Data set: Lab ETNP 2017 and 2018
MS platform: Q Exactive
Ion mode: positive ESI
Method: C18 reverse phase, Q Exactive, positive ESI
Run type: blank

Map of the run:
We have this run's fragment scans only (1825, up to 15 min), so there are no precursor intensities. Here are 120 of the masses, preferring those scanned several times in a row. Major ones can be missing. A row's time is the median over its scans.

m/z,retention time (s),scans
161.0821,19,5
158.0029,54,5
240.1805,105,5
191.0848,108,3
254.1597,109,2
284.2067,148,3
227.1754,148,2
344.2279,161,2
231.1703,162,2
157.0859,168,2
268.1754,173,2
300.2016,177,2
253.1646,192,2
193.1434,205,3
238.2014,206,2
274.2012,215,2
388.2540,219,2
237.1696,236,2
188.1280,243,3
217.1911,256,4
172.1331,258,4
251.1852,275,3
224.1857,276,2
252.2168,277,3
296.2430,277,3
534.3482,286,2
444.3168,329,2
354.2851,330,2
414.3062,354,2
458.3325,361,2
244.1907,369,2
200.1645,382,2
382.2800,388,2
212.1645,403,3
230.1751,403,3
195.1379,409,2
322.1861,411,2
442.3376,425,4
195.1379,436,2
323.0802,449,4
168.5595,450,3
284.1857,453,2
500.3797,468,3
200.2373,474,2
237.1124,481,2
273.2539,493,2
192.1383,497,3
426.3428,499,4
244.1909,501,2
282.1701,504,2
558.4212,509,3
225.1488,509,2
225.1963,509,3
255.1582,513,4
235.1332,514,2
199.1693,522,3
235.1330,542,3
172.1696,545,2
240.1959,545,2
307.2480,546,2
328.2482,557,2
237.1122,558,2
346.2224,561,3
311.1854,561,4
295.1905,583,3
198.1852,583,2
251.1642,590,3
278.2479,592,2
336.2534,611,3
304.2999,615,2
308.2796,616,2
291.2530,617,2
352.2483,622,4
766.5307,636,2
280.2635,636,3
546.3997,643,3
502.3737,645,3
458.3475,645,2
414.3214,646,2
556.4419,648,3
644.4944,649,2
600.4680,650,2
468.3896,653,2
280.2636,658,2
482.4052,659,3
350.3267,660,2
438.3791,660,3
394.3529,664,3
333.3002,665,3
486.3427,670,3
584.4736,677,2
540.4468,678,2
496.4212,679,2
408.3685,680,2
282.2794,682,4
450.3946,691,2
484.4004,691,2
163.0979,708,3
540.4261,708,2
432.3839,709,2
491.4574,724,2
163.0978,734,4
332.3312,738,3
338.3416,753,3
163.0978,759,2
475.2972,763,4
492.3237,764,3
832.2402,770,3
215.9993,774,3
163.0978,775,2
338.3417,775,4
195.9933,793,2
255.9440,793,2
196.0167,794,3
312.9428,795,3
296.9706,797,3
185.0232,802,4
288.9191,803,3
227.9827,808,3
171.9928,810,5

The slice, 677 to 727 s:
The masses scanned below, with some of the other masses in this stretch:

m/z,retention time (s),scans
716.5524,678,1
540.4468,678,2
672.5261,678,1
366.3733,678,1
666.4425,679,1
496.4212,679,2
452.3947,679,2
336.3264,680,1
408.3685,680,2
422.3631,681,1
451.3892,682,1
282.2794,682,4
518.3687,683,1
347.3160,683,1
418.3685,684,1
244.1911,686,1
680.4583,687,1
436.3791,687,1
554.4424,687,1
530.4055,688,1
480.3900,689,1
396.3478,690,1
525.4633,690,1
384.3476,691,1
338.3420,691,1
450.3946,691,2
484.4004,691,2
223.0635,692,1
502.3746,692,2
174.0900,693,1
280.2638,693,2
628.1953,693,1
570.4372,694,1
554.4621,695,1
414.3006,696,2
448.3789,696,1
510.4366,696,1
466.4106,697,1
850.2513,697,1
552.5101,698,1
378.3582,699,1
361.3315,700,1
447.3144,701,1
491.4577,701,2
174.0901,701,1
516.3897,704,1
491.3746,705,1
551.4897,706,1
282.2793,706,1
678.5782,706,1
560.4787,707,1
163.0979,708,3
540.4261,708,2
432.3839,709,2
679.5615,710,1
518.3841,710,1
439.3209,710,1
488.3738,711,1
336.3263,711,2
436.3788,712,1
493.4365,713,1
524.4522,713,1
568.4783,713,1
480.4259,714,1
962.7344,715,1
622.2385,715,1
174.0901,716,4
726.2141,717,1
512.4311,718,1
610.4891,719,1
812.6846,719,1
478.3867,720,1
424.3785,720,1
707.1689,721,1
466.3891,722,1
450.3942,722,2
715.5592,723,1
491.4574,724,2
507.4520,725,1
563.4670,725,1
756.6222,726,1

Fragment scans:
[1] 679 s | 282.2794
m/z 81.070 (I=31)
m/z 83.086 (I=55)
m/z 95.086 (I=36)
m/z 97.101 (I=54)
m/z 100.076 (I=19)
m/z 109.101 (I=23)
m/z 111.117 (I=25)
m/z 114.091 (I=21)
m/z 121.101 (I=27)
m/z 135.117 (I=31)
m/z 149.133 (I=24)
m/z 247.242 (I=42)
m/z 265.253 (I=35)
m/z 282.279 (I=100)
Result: Tentatively the lipid FA 18:1 amide (C18H35NO, [M+H]+).
Peak assignments:
  81.070: C6H9+
  83.086: C6H11+
  95.086: C7H11+
  97.101: C7H13+
  100.076: C5H10NO+
  109.101: C8H13+
  111.117: C8H15+
  114.091: C6H12NO+
  121.101: C9H13+
  135.117: C10H15+
  149.133: C11H17+
  247.242: C18H31+ (H2O + NH3 lost)
  265.253: C18H33O+ (NH3 lost)
  282.279: C18H36NO+ (precursor)

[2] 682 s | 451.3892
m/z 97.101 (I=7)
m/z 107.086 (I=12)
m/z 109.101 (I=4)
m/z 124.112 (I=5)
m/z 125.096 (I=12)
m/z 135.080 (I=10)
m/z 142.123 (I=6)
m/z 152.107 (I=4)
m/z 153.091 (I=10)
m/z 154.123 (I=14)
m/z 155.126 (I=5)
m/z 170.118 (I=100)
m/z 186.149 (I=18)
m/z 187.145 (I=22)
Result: Tentative composition C27H51N2O3+.
Peak assignments:
  97.101: C7H13+
  107.086: C8H11+
  109.101: C8H13+
  124.112: C8H14N+
  125.096: C8H13O+
  135.080: C9H11O+
  142.123: C8H16NO+
  153.091: C9H13O2+
  154.123: C9H16NO+
  170.118: C9H16NO2+
  186.149: C10H20NO2+
  187.145: C9H19N2O2+

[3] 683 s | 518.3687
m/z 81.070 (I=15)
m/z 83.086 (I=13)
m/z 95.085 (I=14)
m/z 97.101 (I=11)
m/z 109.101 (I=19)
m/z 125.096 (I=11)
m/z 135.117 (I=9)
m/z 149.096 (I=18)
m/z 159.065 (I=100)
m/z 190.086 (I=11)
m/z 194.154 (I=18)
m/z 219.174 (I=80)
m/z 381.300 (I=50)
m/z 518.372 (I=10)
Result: Tentatively 2,3-diacetyloxypropyl 9-acetyloxyoctadecanoate, CCCCCCCCCC(CCCCCCCC(=O)OCC(COC(C)=O)OC(C)=O)OC(C)=O or a related isomer (C27H48O8, [M+NH4]+). A better scan would help confirm this.
Peak assignments:
  81.070: C6H9+
  83.086: C6H11+
  95.085: C7H11+
  97.101: C7H13+
  109.101: C8H13+
  125.096: C8H13O+
  135.117: C10H15+
  149.096: C10H13O+
  159.065: C7H11O4+
  190.086: C11H12NO2+
  194.154: C12H20NO+
  219.174: C15H23O+
  381.300: C23H41O4+
  518.372: C27H52NO8+ (precursor)

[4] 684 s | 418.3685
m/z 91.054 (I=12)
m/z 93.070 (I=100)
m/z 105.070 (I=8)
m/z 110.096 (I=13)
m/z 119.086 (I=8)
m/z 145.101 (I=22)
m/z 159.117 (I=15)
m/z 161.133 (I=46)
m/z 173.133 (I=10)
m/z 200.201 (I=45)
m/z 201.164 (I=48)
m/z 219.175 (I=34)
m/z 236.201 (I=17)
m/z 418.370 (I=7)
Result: Tentative composition C27H48NO2+.
Peak assignments:
  91.054: C7H7+
  93.070: C7H9+
  105.070: C8H9+
  110.096: C7H12N+
  119.086: C9H11+
  145.101: C11H13+
  159.117: C12H15+
  161.133: C12H17+
  173.133: C13H17+
  200.201: C12H26NO+
  201.164: C15H21+
  219.175: C15H23O+
  236.201: C15H26NO+
  418.370: C27H48NO2+ (precursor)

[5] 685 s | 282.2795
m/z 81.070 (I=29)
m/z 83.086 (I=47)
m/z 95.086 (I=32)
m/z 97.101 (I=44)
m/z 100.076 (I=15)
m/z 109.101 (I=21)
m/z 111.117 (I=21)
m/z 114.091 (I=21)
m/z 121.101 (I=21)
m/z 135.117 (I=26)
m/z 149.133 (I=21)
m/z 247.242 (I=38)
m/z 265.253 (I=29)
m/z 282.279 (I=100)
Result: Tentatively the lipid FA 18:1 amide (C18H35NO, [M+H]+).
Peak assignments:
  81.070: C6H9+
  83.086: C6H11+
  95.086: C7H11+
  97.101: C7H13+
  100.076: C5H10NO+
  109.101: C8H13+
  111.117: C8H15+
  114.091: C6H12NO+
  121.101: C9H13+
  135.117: C10H15+
  149.133: C11H17+
  247.242: C18H31+ (H2O + NH3 lost)
  265.253: C18H33O+ (NH3 lost)
  282.279: C18H36NO+ (precursor)

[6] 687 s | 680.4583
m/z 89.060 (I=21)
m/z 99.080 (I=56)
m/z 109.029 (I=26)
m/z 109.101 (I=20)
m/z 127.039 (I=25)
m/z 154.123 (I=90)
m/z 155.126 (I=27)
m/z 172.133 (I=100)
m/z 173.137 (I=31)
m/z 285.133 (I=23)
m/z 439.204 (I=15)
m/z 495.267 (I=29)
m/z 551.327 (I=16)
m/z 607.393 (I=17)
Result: Small ions: 172.133 C9H18NO2+, 154.123 C9H16NO+, 127.039 C6H7O3+, 109.101 C8H13+, 109.029 C6H5O2+, 99.080 C6H11O+, 89.060 C4H9O2+. Often a marker: 89.060 (polyethylene glycol unit); isomers are possible. Tentative formulas, best first: C34H66NO12+, score 0.37.

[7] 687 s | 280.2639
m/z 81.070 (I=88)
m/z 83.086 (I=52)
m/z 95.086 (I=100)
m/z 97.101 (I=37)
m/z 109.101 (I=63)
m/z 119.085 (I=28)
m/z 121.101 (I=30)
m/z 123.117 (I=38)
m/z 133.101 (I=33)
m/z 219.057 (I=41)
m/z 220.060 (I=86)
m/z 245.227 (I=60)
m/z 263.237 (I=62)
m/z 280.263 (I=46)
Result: Probably FA 18:2 amide, C18H33NO, as [M+H]+.
Peak assignments:
  81.070: C6H9+
  83.086: C6H11+
  95.086: C7H11+
  97.101: C7H13+
  109.101: C8H13+
  119.085: C9H11+
  121.101: C9H13+
  123.117: C9H15+
  133.101: C10H13+
  245.227: C18H29+ (H2O + NH3 lost)
  263.237: C18H31O+ (NH3 lost)
  280.263: C18H34NO+ (precursor)

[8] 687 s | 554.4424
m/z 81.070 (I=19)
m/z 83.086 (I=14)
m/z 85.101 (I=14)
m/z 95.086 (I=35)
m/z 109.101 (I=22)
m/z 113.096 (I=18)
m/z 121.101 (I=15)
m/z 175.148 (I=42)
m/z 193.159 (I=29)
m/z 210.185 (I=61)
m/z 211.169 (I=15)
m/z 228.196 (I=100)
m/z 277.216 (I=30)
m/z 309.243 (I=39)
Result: Tentative formulas, best first: C32H60NO6+, score 0.71. If C32H60NO6+: fragments: 309.243 C19H33O3+, 277.216 C18H29O2+, 228.196 C13H26NO2+, 211.169 C13H23O2+, 210.185 C13H24NO+, 193.159 C13H21O+, 175.148 C13H19+, 121.101 C9H13+, 113.096 C7H13O+, 109.101 C8H13+, 95.086 C7H11+, 85.101 C6H13+, 83.086 C6H11+, 81.070 C6H9+.

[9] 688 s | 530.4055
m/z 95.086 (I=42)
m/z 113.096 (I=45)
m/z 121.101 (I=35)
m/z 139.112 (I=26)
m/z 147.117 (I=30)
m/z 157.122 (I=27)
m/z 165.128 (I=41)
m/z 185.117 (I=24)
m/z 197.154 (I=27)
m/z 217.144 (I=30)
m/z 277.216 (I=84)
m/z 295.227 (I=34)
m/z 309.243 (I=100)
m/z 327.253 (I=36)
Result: Tentative composition C29H56NO7+.
Peak assignments:
  95.086: C7H11+
  113.096: C7H13O+
  121.101: C9H13+
  139.112: C9H15O+
  147.117: C11H15+
  157.122: C9H17O2+
  165.128: C11H17O+
  185.117: C10H17O3+
  197.154: C12H21O2+
  217.144: C11H21O4+
  277.216: C18H29O2+
  295.227: C18H31O3+
  309.243: C19H33O3+
  327.253: C19H35O4+

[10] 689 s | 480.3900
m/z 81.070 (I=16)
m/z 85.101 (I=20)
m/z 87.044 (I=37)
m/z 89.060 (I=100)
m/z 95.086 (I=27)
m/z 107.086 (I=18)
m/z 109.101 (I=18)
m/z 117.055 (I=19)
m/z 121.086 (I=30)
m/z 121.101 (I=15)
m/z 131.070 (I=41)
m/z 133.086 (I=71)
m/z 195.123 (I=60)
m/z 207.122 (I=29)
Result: Likely formula C25H50O7 ([M+NH4]+, ion C25H54NO7+).
Ranked candidates for C25H50O7 [M+NH4]+:
  21% CCCCCCCCCCCCCCCC(=O)OCOCCOCCOCCOCCO (in silico)
  79% other
Peak assignments:
  81.070: C6H9+
  85.101: C6H13+
  87.044: C4H7O2+
  95.086: C7H11+
  107.086: C8H11+
  109.101: C8H13+
  117.055: C5H9O3+
  121.086: C5H13O3+
  121.101: C9H13+
  131.070: C6H11O3+
  195.123: C8H19O5+
  207.122: C9H19O5+

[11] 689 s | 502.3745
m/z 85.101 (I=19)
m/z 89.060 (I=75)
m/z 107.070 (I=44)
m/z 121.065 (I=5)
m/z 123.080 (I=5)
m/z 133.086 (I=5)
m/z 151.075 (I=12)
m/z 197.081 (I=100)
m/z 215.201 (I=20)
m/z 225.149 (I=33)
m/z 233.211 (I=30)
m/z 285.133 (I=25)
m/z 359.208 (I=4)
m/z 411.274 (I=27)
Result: Likely formula C27H48O7 ([M+NH4]+, ion C27H52NO7+). A better scan would help confirm this.
Ranked candidates for C27H48O7 [M+NH4]+:
  15% CCCCCCC(C)(C)c1ccc(OCCOCCOCCOCCOCCOCCO)cc1
  10% CCCCCCCCCc1ccc(OCCOCCOCCOCCOCCOCCO)cc1
  75% other
Peak assignments:
  85.101: C6H13+
  107.070: C4H11O3+
  121.065: C8H9O+
  123.080: C8H11O+
  151.075: C9H11O2+
  197.081: C10H13O4+
  215.201: C13H27O2+
  225.149: C13H21O3+
  233.211: C13H29O3+
  359.208: C18H31O7+

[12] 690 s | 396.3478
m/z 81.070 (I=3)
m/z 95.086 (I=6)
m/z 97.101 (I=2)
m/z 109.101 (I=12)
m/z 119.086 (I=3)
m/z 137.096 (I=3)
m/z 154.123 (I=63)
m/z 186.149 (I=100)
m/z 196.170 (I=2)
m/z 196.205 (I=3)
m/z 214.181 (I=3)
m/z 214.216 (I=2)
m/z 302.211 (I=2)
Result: Likely formula C24H45NO3 ([M+H]+, ion C24H46NO3+).
Ranked candidates for C24H45NO3 [M+H]+:
  9% CCCCCCCCCCCCCCC(=O)NCC1(CC(=O)O)CCCCC1 (in silico)
  3% CCCCCCCCCCCCCC(=O)NCC1(CC(=O)OC)CCCCC1 (in silico)
  88% other
Peak assignments:
  95.086: C7H11+
  109.101: C8H13+
  154.123: C9H16NO+
  186.149: C10H20NO2+

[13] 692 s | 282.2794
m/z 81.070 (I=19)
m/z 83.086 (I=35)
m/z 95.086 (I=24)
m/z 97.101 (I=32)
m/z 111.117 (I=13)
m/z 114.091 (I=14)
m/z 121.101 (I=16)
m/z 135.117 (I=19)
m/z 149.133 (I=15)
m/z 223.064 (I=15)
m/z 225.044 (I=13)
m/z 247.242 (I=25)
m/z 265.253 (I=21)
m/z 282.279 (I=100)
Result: Tentatively the lipid FA 18:1 amide (C18H35NO, [M+H]+).
Peak assignments:
  81.070: C6H9+
  83.086: C6H11+
  95.086: C7H11+
  97.101: C7H13+
  111.117: C8H15+
  114.091: C6H12NO+
  121.101: C9H13+
  135.117: C10H15+
  149.133: C11H17+
  247.242: C18H31+ (H2O + NH3 lost)
  265.253: C18H33O+ (NH3 lost)
  282.279: C18H36NO+ (precursor)

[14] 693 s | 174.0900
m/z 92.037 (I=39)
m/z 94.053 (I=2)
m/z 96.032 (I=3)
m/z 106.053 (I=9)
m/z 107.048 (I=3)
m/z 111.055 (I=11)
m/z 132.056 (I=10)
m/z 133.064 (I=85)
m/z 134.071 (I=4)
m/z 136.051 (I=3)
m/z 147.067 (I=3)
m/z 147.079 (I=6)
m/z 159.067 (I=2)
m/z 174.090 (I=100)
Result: Small ions: 132.056 C7H6N3+.

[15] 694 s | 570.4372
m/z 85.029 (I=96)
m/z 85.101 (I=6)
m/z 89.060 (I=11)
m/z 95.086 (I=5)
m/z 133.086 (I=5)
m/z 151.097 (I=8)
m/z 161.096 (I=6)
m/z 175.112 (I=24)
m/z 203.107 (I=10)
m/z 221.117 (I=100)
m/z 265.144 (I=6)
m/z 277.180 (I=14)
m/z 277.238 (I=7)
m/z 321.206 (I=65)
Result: Likely formula C32H56O7 ([M+NH4]+, ion C32H60NO7+).
Peak assignments:
  85.029: C4H5O2+
  85.101: C6H13+
  95.086: C7H11+
  151.097: C6H15O4+
  161.096: C11H13O+
  175.112: C12H15O+
  203.107: C13H15O2+
  221.117: C13H17O3+
  265.144: C15H21O4+
  277.180: C17H25O3+

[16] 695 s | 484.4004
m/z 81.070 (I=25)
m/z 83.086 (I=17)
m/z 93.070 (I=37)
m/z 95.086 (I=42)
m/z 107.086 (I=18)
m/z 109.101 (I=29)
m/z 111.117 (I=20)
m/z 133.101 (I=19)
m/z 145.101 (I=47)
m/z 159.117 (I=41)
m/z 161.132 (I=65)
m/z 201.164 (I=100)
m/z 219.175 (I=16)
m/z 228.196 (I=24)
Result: Tentative composition C28H54NO5+.
Peak assignments:
  81.070: C6H9+
  83.086: C6H11+
  93.070: C7H9+
  95.086: C7H11+
  107.086: C8H11+
  109.101: C8H13+
  111.117: C8H15+
  133.101: C10H13+
  145.101: C11H13+
  159.117: C12H15+
  161.132: C12H17+
  201.164: C15H21+
  219.175: C15H23O+
  228.196: C13H26NO2+

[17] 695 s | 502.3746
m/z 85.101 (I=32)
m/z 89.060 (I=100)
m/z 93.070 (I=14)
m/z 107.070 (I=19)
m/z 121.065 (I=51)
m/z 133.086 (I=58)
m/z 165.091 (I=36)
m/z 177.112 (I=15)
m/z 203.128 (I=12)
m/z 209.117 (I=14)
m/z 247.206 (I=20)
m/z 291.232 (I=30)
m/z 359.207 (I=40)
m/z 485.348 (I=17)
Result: Tentatively CCCCCCCCCc1ccc(OCCOCCOCCOCCOCCOCCO)cc1 or a related isomer (C27H48O7, [M+NH4]+).
Ranked candidates for C27H48O7 [M+NH4]+:
  19% CCCCCCCCCc1ccc(OCCOCCOCCOCCOCCOCCO)cc1
  6% CCCCCCC(C)(C)c1ccc(OCCOCCOCCOCCOCCOCCO)cc1
  3% CCCCCCCCCc1ccccc1OCCOCCOCCOCCOCCOCCO
  72% other
Peak assignments:
  85.101: C6H13+
  93.070: C7H9+
  107.070: C4H11O3+
  121.065: C8H9O+
  165.091: C10H13O2+
  203.128: C10H19O4+
  209.117: C12H17O3+
  247.206: C17H27O+
  359.207: C18H31O7+
  485.348: C27H49O7+ (NH3 lost)

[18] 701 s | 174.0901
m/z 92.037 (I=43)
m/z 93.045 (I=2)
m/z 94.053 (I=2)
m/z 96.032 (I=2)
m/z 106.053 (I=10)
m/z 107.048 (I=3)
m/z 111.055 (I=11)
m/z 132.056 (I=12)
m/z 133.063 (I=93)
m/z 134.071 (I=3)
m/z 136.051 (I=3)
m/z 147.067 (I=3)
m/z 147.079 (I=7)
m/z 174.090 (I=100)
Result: Small ions: 132.056 C7H6N3+.

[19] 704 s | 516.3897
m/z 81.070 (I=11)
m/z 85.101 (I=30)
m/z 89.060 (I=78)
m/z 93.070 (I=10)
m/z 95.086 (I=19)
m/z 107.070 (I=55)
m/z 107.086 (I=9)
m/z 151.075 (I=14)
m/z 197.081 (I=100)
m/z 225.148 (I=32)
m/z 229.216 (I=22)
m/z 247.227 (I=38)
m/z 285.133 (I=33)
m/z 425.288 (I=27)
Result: Tentative composition C28H54NO7+. The call may need more than this one scan.
Peak assignments:
  81.070: C6H9+
  85.101: C6H13+
  93.070: C7H9+
  95.086: C7H11+
  107.070: C4H11O3+
  107.086: C8H11+
  151.075: C9H11O2+
  197.081: C10H13O4+
  225.148: C13H21O3+
  229.216: C14H29O2+
  247.227: C14H31O3+

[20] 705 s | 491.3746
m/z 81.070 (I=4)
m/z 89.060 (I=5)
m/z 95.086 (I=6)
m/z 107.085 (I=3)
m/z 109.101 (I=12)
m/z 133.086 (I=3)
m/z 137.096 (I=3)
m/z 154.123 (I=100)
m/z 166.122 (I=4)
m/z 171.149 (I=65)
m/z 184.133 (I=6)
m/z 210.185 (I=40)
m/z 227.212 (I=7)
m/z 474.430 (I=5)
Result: Small ions: 171.149 C9H19N2O+, 154.123 C9H16NO+, 109.101 C8H13+, 95.086 C7H11+.

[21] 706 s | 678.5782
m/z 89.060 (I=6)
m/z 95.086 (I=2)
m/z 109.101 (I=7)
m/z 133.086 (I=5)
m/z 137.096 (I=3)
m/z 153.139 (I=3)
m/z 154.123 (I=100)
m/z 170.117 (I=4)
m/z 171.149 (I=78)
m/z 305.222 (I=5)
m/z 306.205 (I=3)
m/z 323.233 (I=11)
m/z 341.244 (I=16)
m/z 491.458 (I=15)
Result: Small ions: 171.149 C9H19N2O+, 154.123 C9H16NO+, 109.101 C8H13+, 89.060 C4H9O2+. Tentative formulas, best first: C40H76N3O5+, score 0.31.

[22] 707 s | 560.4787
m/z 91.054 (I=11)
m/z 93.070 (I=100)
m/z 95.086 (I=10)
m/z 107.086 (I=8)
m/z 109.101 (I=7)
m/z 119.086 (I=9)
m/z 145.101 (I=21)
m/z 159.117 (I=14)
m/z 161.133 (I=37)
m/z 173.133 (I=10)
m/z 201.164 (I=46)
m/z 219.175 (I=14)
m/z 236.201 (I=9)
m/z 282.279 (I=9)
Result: Tentative formulas, best first: C34H62N3O3+, score 0.60. Top candidate: [M+H]+ of C34H61N3O3. If C34H62N3O3+: assigned product ions: 282.279 C18H36NO+, 236.201 C15H26NO+, 219.175 C15H23O+, 201.164 C15H21+, 173.133 C13H17+, 161.133 C12H17+, 159.117 C12H15+, 145.101 C11H13+, 119.086 C9H11+, 109.101 C8H13+, 107.086 C8H11+, 95.086 C7H11+, 93.070 C7H9+, 91.054 C7H7+.

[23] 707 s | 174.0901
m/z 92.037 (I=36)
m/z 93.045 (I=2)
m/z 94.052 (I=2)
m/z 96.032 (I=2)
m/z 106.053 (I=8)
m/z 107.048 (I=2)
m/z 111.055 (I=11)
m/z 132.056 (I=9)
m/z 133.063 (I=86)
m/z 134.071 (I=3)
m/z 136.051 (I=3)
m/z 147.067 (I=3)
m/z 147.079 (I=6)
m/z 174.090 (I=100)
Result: Small ions: 132.056 C7H6N3+.

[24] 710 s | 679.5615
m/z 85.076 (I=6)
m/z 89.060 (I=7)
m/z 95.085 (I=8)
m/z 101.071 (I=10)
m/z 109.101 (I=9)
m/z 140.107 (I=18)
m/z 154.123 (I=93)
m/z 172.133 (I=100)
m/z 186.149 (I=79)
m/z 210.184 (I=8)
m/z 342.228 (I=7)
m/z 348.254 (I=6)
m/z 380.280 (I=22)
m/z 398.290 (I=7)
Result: Tentative formulas, best first: C40H75N2O6+, score 0.64. If C40H75N2O6+: assigned product ions: 398.290 C22H40NO5+, 380.280 C22H38NO4+, 348.254 C21H34NO3+, 342.228 C18H32NO5+, 186.149 C10H20NO2+, 172.133 C9H18NO2+, 154.123 C9H16NO+, 140.107 C8H14NO+, 109.101 C8H13+, 101.071 C4H9N2O+, 95.085 C7H11+, 85.076 C4H9N2+.

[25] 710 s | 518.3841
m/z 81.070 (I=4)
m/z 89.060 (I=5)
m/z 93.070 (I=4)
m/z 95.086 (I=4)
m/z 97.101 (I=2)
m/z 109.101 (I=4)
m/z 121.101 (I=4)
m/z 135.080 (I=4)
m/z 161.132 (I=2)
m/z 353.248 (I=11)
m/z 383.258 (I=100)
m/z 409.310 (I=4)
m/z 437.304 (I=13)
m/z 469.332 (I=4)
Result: Tentative composition C31H52NO5+. This ion alone may not settle the call. Much of the strong signal is not assigned to this ion.

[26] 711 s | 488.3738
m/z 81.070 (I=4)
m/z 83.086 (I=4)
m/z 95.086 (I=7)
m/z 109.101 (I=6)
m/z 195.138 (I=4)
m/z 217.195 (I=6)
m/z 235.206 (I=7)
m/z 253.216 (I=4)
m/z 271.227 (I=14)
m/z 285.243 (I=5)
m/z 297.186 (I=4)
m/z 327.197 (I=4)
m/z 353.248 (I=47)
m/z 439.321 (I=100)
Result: Likely formula C30H46O4 ([M+NH4]+, ion C30H50NO4+).
Peak assignments:
  81.070: C6H9+
  83.086: C6H11+
  95.086: C7H11+
  109.101: C8H13+
  195.138: C12H19O2+
  217.195: C16H25+
  235.206: C16H27O+
  253.216: C16H29O2+
  271.227: C16H31O3+
  285.243: C17H33O3+
  439.321: C29H43O3+

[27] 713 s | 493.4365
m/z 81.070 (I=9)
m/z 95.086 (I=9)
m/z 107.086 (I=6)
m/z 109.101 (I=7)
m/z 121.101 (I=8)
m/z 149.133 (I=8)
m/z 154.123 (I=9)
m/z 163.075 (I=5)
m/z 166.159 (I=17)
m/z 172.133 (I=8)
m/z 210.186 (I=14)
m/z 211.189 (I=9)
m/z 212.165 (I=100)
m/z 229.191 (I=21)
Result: Tentative composition C30H57N2O3+.
Peak assignments:
  81.070: C6H9+
  95.086: C7H11+
  107.086: C8H11+
  109.101: C8H13+
  121.101: C9H13+
  149.133: C11H17+
  154.123: C9H16NO+
  163.075: C10H11O2+
  166.159: C11H20N+
  172.133: C9H18NO2+
  210.186: C13H24NO+
  212.165: C12H22NO2+
  229.191: C12H25N2O2+

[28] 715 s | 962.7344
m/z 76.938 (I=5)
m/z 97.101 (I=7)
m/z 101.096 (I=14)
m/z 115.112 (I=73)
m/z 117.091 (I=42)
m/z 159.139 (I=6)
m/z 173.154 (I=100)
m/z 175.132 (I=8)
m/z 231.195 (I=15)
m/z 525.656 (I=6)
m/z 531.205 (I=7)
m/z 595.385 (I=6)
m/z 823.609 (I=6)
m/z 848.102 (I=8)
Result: Tentative composition C49H104NO16+.
Ranked candidates for C49H100O16 [M+NH4]+:
  13% CCCCOCC(C)OCC(C)OCC(C)OCC(C)OCC(C)OCC(C)OCC(C)OCC(C)OCC(C)OCC(C)OCC(C)OCC(C)OCC(C)OCC(C)OCC(C)O (in silico)
  87% other
Peak assignments:
  97.101: C7H13+
  101.096: C6H13O+
  115.112: C7H15O+
  117.091: C6H13O2+
  159.139: C9H19O2+
  173.154: C10H21O2+
  175.132: C9H19O3+
  231.195: C13H27O3+

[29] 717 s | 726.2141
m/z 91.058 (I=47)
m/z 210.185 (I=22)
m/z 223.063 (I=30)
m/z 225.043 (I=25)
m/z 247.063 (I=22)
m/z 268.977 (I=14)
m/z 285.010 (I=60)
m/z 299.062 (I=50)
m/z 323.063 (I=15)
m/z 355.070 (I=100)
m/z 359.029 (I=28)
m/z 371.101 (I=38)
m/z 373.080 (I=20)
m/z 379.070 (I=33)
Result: No annotation.

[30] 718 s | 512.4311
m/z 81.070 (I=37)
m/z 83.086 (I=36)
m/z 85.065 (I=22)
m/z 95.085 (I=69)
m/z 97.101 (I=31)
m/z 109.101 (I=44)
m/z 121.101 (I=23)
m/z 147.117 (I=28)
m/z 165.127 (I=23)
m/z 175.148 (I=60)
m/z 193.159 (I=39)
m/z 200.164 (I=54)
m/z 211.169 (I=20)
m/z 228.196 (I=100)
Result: Composition C30H58NO5+; not identified further.
Peak assignments:
  81.070: C6H9+
  83.086: C6H11+
  85.065: C5H9O+
  95.085: C7H11+
  97.101: C7H13+
  109.101: C8H13+
  121.101: C9H13+
  147.117: C11H15+
  165.127: C11H17O+
  175.148: C13H19+
  193.159: C13H21O+
  200.164: C11H22NO2+
  211.169: C13H23O2+
  228.196: C13H26NO2+

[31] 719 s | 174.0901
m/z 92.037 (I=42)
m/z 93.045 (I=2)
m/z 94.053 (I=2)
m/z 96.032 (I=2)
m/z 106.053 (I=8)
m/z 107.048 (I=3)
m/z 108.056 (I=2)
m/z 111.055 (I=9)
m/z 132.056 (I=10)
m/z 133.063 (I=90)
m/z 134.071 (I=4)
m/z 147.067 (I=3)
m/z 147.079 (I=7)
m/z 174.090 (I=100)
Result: Small ions: 132.056 C7H6N3+.

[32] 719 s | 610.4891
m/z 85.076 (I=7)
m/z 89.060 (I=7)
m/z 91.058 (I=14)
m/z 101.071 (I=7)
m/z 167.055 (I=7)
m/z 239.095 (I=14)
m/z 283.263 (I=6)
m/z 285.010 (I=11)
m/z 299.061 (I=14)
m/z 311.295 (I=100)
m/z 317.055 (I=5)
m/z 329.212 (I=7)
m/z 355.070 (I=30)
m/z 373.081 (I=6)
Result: Likely formula C32H64O9 ([M+NH4]+, ion C32H68NO9+).
Ranked candidates for C32H64O9 [M+NH4]+:
  52% CCCCCCCCCCCCCCCCCC(=O)OCCOCCOCCOCCOCCOCCOCCO
  48% other
Peak assignments:
  167.055: C5H11O6+
  283.263: C18H35O2+
  311.295: C20H39O2+
  329.212: C21H29O3+

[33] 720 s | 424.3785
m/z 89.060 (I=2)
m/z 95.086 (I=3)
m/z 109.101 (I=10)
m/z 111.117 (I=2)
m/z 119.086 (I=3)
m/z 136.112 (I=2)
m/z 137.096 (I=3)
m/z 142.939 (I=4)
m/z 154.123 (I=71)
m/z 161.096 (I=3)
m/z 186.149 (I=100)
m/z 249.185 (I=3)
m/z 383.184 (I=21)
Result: Likely formula C26H49NO3 ([M+H]+, ion C26H50NO3+).
Peak assignments:
  109.101: C8H13+
  154.123: C9H16NO+
  186.149: C10H20NO2+

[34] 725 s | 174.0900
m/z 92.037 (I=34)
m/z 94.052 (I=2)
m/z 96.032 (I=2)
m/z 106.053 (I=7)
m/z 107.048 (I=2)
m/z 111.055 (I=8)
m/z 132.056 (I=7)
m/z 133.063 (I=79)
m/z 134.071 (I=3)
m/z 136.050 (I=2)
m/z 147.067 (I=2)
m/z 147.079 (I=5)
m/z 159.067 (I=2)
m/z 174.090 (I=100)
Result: Small ions: 132.056 C7H6N3+.

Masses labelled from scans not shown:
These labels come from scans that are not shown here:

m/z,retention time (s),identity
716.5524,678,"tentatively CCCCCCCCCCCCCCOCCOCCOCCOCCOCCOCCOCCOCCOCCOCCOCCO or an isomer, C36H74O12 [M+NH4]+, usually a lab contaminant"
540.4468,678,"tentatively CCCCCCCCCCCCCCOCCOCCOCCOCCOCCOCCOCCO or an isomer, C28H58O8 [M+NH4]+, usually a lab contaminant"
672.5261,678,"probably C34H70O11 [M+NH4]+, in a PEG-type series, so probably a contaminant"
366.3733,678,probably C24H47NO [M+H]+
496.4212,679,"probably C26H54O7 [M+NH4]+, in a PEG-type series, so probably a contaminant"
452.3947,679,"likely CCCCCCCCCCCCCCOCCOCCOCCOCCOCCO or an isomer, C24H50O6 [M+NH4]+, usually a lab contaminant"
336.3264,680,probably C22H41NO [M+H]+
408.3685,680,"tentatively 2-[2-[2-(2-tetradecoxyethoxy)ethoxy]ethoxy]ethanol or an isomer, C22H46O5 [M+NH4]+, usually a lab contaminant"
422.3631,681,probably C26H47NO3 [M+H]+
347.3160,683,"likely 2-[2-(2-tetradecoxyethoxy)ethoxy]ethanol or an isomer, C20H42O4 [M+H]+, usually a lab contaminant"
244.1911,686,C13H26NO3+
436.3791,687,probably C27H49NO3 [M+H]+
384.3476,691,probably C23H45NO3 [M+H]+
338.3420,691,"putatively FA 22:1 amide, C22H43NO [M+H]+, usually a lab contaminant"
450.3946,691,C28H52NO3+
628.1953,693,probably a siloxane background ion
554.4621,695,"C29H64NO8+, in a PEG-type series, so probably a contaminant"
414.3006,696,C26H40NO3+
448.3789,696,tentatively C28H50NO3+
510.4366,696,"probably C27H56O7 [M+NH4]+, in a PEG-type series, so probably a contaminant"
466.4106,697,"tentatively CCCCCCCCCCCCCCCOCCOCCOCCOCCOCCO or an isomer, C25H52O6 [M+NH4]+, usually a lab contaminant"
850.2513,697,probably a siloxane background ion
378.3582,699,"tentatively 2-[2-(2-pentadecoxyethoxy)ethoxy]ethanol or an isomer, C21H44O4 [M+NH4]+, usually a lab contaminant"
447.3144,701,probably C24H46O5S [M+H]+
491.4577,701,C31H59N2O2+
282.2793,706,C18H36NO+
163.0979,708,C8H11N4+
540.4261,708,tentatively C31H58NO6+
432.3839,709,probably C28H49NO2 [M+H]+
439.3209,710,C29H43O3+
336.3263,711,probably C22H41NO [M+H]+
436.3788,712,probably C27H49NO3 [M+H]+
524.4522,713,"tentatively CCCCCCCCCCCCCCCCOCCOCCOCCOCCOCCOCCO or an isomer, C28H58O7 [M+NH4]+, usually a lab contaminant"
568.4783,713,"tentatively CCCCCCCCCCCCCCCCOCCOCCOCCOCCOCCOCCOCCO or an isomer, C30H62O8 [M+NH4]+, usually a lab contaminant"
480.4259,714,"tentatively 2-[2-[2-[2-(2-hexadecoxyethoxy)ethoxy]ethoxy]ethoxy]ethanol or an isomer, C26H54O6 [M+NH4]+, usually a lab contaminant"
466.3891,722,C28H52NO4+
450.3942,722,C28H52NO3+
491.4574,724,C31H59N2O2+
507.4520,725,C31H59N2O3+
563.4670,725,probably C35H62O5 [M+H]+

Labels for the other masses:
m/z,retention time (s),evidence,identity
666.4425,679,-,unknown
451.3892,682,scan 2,tentatively C27H51N2O3+
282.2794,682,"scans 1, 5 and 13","tentatively FA 18:1 amide, C18H35NO [M+H]+, usually a lab contaminant"
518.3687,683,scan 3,"tentatively 2,3-diacetyloxypropyl 9-acetyloxyoctadecanoate or an isomer, C27H48O8 [M+NH4]+"
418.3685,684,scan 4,tentatively C27H48NO2+
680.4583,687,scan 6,unknown
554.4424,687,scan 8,unknown
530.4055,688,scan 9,tentatively C29H56NO7+
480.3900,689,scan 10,probably C25H50O7 [M+NH4]+
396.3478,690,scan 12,probably C24H45NO3 [M+H]+
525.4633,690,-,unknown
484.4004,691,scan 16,tentatively C28H54NO5+
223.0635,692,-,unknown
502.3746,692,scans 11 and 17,"tentatively CCCCCCCCCc1ccc(OCCOCCOCCOCCOCCOCCO)cc1 or an isomer, C27H48O7 [M+NH4]+, usually a lab contaminant"
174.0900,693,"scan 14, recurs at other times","unknown (perhaps background, or a peak's tail)"
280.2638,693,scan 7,"likely FA 18:2 amide, C18H33NO [M+H]+"
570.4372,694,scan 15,probably C32H56O7 [M+NH4]+
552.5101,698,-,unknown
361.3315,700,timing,"probably [M+H]+ of the molecule that gives 378.3582 (tentatively 2-[2-(2-pentadecoxyethoxy)ethoxy]ethanol or an isomer), usually a lab contaminant"
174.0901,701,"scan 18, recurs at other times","unknown (perhaps background, or a peak's tail)"
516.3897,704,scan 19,tentatively C28H54NO7+
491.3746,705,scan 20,unknown
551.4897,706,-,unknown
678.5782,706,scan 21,unknown
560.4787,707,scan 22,unknown
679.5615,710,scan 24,unknown
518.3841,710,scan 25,tentatively C31H52NO5+ (the spectrum may be mixed)
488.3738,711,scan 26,probably C30H46O4 [M+NH4]+
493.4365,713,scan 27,tentatively C30H57N2O3+
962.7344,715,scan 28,tentatively C49H104NO16+
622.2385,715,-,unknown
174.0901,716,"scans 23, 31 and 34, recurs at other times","unknown (perhaps background, or a peak's tail)"
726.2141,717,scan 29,unknown
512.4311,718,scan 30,C30H58NO5+
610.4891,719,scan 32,probably C32H64O9 [M+NH4]+
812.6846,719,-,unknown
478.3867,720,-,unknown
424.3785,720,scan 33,probably C26H49NO3 [M+H]+
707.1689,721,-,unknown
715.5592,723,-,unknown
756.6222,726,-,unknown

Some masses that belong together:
- At 699 s, 2 masses probably come from one molecule, tentatively 2-[2-(2-pentadecoxyethoxy)ethoxy]ethanol or an isomer (C21H44O4), usually a lab contaminant: 378.3582 [M+NH4]+ and 361.3315 [M+H]+.